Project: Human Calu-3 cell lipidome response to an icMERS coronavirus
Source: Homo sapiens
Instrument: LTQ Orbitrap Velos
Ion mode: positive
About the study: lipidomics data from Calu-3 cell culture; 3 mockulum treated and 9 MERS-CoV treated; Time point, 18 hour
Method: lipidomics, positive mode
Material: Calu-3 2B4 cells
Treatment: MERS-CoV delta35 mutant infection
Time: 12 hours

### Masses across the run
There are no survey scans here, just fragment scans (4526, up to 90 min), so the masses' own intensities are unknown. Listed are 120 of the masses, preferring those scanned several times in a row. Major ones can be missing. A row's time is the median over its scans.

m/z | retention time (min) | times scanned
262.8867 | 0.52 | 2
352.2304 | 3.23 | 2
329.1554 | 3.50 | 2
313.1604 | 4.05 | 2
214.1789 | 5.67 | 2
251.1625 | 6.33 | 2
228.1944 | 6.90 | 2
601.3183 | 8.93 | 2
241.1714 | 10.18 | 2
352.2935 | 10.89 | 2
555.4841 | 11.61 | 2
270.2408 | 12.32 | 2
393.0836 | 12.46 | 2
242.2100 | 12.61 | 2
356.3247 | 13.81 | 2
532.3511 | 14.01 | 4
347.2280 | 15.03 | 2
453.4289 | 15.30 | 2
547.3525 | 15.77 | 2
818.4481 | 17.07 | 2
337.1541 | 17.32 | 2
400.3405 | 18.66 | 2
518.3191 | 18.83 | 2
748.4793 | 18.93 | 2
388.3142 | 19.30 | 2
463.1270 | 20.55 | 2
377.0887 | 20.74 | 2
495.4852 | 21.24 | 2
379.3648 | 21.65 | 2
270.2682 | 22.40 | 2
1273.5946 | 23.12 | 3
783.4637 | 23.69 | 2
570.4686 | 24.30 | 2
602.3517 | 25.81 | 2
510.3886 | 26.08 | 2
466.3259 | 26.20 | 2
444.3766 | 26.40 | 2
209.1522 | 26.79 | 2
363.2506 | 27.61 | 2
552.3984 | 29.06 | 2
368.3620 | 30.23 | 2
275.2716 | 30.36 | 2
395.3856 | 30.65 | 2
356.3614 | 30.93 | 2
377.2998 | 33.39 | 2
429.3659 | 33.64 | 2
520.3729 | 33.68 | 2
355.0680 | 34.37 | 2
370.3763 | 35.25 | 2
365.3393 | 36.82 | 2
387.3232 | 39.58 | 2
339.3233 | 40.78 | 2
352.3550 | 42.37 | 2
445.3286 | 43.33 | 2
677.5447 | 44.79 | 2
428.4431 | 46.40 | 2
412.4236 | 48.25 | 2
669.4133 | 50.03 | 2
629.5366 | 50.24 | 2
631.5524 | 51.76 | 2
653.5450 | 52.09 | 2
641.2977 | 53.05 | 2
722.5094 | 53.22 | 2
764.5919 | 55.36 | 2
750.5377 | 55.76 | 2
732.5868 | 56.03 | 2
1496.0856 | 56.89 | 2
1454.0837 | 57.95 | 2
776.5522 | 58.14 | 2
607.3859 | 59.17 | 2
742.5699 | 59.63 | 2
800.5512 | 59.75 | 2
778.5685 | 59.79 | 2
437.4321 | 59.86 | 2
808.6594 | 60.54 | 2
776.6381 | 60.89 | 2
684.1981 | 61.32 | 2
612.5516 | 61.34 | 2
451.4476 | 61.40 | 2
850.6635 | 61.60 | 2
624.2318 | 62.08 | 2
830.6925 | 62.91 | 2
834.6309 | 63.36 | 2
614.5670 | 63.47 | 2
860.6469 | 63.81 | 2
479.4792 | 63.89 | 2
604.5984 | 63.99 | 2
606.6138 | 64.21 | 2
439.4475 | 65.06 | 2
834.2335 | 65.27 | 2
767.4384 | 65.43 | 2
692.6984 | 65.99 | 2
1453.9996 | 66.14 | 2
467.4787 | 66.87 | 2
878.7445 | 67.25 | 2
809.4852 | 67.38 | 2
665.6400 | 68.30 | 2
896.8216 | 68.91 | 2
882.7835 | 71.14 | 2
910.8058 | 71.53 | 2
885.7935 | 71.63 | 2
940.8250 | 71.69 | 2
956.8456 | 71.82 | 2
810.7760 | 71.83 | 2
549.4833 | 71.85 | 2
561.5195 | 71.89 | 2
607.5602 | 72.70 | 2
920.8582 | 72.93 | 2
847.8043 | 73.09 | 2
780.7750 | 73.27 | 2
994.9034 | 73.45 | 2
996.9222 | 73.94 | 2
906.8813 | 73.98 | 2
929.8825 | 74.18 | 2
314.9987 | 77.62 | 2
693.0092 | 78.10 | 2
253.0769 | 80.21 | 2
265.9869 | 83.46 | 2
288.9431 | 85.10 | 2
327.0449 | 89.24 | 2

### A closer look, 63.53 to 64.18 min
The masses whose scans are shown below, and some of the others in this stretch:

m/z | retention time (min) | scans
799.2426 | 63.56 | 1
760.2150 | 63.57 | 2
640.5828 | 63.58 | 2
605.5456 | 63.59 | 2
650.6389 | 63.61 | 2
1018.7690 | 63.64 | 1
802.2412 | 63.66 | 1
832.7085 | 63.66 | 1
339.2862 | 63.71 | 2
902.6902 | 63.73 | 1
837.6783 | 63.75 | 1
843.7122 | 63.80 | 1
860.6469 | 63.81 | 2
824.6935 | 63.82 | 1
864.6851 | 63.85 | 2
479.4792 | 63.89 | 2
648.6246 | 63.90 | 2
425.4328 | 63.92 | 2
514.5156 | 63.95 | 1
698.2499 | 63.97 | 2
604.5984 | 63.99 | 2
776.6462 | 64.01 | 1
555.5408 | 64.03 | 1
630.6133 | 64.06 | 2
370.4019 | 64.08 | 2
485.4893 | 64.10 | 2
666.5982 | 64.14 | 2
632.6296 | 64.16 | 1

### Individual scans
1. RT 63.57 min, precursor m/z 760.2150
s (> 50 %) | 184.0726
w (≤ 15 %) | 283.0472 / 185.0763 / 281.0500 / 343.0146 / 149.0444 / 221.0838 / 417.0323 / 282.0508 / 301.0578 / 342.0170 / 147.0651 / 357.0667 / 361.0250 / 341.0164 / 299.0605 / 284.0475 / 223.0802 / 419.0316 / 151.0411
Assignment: Reads as siloxane background ion. Estimated probability 0.95.

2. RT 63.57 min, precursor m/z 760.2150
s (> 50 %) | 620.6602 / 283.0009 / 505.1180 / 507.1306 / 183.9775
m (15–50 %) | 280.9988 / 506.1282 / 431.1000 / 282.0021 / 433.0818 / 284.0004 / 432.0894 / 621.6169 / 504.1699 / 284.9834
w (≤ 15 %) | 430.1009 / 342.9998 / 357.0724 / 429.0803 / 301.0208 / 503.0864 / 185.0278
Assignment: Reads as siloxane background ion. This scan alone may not settle the call. Estimated probability 0.93.

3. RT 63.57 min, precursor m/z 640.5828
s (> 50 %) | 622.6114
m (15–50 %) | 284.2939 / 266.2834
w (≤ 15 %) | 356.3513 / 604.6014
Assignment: The ion is C39H78NO5+. Much of the strong signal is not assigned to this ion.

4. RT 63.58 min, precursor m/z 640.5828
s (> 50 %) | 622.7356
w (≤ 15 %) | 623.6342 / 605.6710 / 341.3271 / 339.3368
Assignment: Ion formula probably C39H78NO5+. Much of the strong signal is not assigned to this ion.

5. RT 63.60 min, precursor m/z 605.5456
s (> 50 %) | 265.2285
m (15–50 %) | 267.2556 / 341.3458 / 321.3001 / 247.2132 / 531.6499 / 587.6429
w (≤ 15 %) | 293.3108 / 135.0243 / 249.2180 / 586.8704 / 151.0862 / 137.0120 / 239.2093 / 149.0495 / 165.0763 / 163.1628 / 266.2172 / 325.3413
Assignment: The ion is C39H73O4+. This scan alone may not settle the call.

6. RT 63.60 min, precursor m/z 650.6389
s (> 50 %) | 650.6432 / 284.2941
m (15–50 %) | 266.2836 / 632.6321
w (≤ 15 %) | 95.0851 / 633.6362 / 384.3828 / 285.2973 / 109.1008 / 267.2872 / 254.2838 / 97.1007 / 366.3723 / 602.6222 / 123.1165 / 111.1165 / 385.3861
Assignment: The ion is C42H84NO3+. Estimated probability 1.00.
Peak formulas, by exact mass:
- 95.0851 C7H11+
- 97.1007 C7H13+
- 109.1008 C8H13+
- 111.1165 C8H15+
- 123.1165 C9H15+
- 254.2838 C17H36N+
- 266.2836 C18H36N+
- 284.2941 C18H38NO+
- 366.3723 C24H48NO+
- 384.3828 C24H50NO2+
- 602.6222 C41H80NO+ (CH4O2 lost)
- 632.6321 C42H82NO2+ (H2O lost)
- 650.6432 precursor

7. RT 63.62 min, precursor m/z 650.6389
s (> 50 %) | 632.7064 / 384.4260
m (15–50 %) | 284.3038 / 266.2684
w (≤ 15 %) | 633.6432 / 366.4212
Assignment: The ion is C42H84NO3+. This scan alone may not settle the call.

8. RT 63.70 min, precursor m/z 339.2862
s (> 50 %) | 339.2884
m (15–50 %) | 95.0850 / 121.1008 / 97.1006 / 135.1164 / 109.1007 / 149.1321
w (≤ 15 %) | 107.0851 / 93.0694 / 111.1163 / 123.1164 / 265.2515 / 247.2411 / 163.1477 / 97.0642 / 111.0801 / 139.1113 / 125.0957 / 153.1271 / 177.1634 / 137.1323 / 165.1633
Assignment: The ion is C21H39O3+. Estimated probability 1.00.
Peak formulas, by exact mass:
- 93.0694 C7H9+
- 95.0850 C7H11+
- 97.0642 C6H9O+
- 97.1006 C7H13+
- 107.0851 C8H11+
- 109.1007 C8H13+
- 111.0801 C7H11O+
- 111.1163 C8H15+
- 121.1008 C9H13+
- 123.1164 C9H15+
- 125.0957 C8H13O+
- 135.1164 C10H15+
- 137.1323 C10H17+
- 139.1113 C9H15O+
- 149.1321 C11H17+
- 153.1271 C10H17O+
- 163.1477 C12H19+
- 165.1633 C12H21+
- 177.1634 C13H21+
- 247.2411 C18H31+ (C3H8O3 lost)
- 265.2515 C18H33O+ (C3H6O2 lost)
- 339.2884 precursor

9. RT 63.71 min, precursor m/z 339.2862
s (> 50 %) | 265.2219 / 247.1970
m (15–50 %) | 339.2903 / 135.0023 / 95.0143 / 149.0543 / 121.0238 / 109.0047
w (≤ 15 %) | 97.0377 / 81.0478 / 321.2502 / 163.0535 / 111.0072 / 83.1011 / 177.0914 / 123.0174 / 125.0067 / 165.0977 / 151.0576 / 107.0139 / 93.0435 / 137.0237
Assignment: Ion formula probably C21H39O3+. This scan alone may not settle the call. Much of the strong signal is not assigned to this ion.

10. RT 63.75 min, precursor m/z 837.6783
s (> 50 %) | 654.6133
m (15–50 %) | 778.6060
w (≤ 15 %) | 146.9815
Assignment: Probably SM 42:1;O2, C47H95N2O6P, as [M+Na]+. Estimated probability 0.83.
Peak formulas, by exact mass:
- 146.9815 C2H5NaO4P+
- 654.6133 C42H81NNaO2+
- 778.6060 C44H86NNaO6P+ (C3H9N lost)

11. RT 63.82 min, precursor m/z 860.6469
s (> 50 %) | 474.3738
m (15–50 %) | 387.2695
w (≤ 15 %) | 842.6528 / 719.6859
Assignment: The ion is C51H91NO7P+. This scan alone may not settle the call.

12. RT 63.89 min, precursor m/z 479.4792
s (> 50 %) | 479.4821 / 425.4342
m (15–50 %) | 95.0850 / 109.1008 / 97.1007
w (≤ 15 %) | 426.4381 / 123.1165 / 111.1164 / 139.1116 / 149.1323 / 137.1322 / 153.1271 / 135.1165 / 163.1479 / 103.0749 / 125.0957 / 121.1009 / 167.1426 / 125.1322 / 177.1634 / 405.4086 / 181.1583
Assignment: Ion formula probably C32H63O2+. Estimated probability 0.58.
Peak formulas, by exact mass:
- 95.0850 C7H11+
- 97.1007 C7H13+
- 103.0749 C5H11O2+
- 109.1008 C8H13+
- 111.1164 C8H15+
- 121.1009 C9H13+
- 123.1165 C9H15+
- 125.0957 C8H13O+
- 125.1322 C9H17+
- 135.1165 C10H15+
- 137.1322 C10H17+
- 139.1116 C9H15O+
- 149.1323 C11H17+
- 153.1271 C10H17O+
- 163.1479 C12H19+
- 167.1426 C11H19O+
- 177.1634 C13H21+
- 181.1583 C12H21O+
- 405.4086 C28H53O+ (C4H10O lost)
- 425.4342 C28H57O2+ (C4H6 lost)
- 479.4821 precursor

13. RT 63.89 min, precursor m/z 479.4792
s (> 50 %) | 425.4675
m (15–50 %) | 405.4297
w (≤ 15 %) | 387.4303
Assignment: Ion formula probably C32H63O2+. This scan alone may not settle the call.

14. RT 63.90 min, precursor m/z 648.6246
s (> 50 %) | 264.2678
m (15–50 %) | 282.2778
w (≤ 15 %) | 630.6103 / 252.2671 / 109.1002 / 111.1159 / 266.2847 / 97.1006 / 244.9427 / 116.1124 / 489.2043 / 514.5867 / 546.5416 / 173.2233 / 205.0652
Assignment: [M+H]+ of Cer 18:1;O2/24:1, C42H81NO3 (rule-based lipid annotation).
Peak formulas, by exact mass:
- 97.1006 C7H13+
- 109.1002 C8H13+
- 111.1159 C8H15+
- 252.2671 C17H34N+
- 264.2678 C18H34N+
- 282.2778 C18H36NO+

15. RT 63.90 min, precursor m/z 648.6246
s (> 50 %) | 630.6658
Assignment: Ion formula probably C42H82NO3+. Much of the strong signal is not assigned to this ion.

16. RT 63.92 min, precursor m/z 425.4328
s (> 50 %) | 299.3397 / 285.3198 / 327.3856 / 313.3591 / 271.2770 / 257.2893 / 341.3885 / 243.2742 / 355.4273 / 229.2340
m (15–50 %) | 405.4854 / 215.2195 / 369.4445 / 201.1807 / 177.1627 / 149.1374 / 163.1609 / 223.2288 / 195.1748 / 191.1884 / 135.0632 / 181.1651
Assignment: Ion formula probably C28H57O2+. Much of the strong signal is not assigned to this ion.

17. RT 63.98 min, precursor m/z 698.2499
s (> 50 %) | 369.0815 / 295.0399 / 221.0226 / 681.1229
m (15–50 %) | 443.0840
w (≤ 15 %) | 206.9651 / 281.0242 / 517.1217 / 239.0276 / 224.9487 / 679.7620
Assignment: Reads as siloxane background ion. This scan alone may not settle the call. Estimated probability 0.93.

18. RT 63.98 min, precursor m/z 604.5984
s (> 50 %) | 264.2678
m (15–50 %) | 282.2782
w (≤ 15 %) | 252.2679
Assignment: The fragments point to ceramide: Cer 18:1;O2/22:0, C40H79NO3, [M+H-H2O]+.
Peak formulas, by exact mass:
- 252.2679 C17H34N+
- 264.2678 C18H34N+
- 282.2782 C18H36NO+

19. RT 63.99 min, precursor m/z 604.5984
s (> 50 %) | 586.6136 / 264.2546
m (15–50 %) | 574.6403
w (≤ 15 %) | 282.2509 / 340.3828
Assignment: The ion is C40H78NO2+. This scan alone may not settle the call. Much of the strong signal is not assigned to this ion.

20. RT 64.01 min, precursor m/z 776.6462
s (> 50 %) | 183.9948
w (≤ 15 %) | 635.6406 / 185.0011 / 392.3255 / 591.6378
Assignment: Ion formula probably C44H91NO7P+.

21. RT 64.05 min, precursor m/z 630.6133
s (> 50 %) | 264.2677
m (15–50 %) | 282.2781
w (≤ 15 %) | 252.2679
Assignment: A weak lead: Cer 42:2;O2, C42H81NO3, [M+H-H2O]+. Estimated probability 0.67.
Peak formulas, by exact mass:
- 252.2679 C17H34N+
- 264.2677 C18H34N+
- 282.2781 C18H36NO+

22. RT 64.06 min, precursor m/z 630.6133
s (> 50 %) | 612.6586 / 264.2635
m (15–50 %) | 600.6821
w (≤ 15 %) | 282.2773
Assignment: Ion formula probably C42H80NO2+. Much of the strong signal is not assigned to this ion.

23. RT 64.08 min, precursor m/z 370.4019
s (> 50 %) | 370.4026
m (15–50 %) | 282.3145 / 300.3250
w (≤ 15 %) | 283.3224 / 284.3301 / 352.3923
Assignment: The ion is C24H52NO+. Estimated probability 0.99.
Peak formulas, by exact mass:
- 282.3145 C19H40N+ (C5H12O lost)
- 284.3301 C19H42N+ (C5H10O lost)
- 300.3250 C19H42NO+ (C5H10 lost)
- 352.3923 C24H50N+ (H2O lost)
- 370.4026 precursor

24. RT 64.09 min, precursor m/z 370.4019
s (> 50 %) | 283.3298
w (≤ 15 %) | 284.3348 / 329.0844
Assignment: The ion is C24H52NO+. This scan alone may not settle the call. Much of the strong signal is not assigned to this ion.

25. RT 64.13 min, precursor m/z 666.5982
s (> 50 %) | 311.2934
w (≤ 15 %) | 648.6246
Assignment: Likely formula C41H76O5 ([M+NH4]+, ion C41H80NO5+). Estimated probability 0.99. Class: Glycerolipids.
Peak formulas, by exact mass:
- 311.2934 C20H39O2+

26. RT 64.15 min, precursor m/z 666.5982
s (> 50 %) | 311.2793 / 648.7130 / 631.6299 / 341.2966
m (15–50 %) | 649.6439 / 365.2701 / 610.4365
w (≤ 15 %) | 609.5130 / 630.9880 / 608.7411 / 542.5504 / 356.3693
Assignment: Ion formula probably C41H80NO5+. Much of the strong signal is not assigned to this ion.

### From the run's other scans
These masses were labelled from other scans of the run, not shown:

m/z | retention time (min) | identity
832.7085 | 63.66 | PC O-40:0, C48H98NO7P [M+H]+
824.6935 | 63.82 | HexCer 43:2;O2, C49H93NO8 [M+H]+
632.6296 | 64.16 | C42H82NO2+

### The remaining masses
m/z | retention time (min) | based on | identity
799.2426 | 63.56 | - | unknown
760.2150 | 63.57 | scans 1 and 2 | probably a siloxane background ion
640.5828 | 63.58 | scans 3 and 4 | probably C39H78NO5+ (the spectrum may be mixed)
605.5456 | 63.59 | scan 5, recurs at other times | probably C39H73O4+ (perhaps background, or a peak's tail)
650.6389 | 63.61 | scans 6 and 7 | C42H84NO3+
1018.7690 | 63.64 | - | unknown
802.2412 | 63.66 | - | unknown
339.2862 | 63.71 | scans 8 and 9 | C21H39O3+
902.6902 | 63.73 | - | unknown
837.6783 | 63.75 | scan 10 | likely SM 42:1;O2, C47H95N2O6P [M+Na]+
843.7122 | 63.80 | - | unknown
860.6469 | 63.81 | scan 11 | probably C51H91NO7P+
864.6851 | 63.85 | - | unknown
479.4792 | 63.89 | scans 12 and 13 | tentatively C32H63O2+
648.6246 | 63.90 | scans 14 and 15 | Cer 18:1;O2/24:1, C42H81NO3 [M+H]+
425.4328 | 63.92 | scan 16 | tentatively C28H57O2+ (the spectrum may be mixed)
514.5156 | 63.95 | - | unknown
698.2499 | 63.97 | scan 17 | probably a siloxane background ion
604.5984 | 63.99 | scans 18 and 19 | Cer 18:1;O2/22:0, C40H79NO3 [M+H-H2O]+
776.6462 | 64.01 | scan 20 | tentatively C44H91NO7P+
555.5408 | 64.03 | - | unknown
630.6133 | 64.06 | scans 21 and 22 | tentatively Cer 42:2;O2, C42H81NO3 [M+H-H2O]+
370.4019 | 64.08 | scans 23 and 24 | C24H52NO+
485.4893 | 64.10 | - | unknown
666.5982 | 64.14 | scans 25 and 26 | probably C41H76O5 [M+NH4]+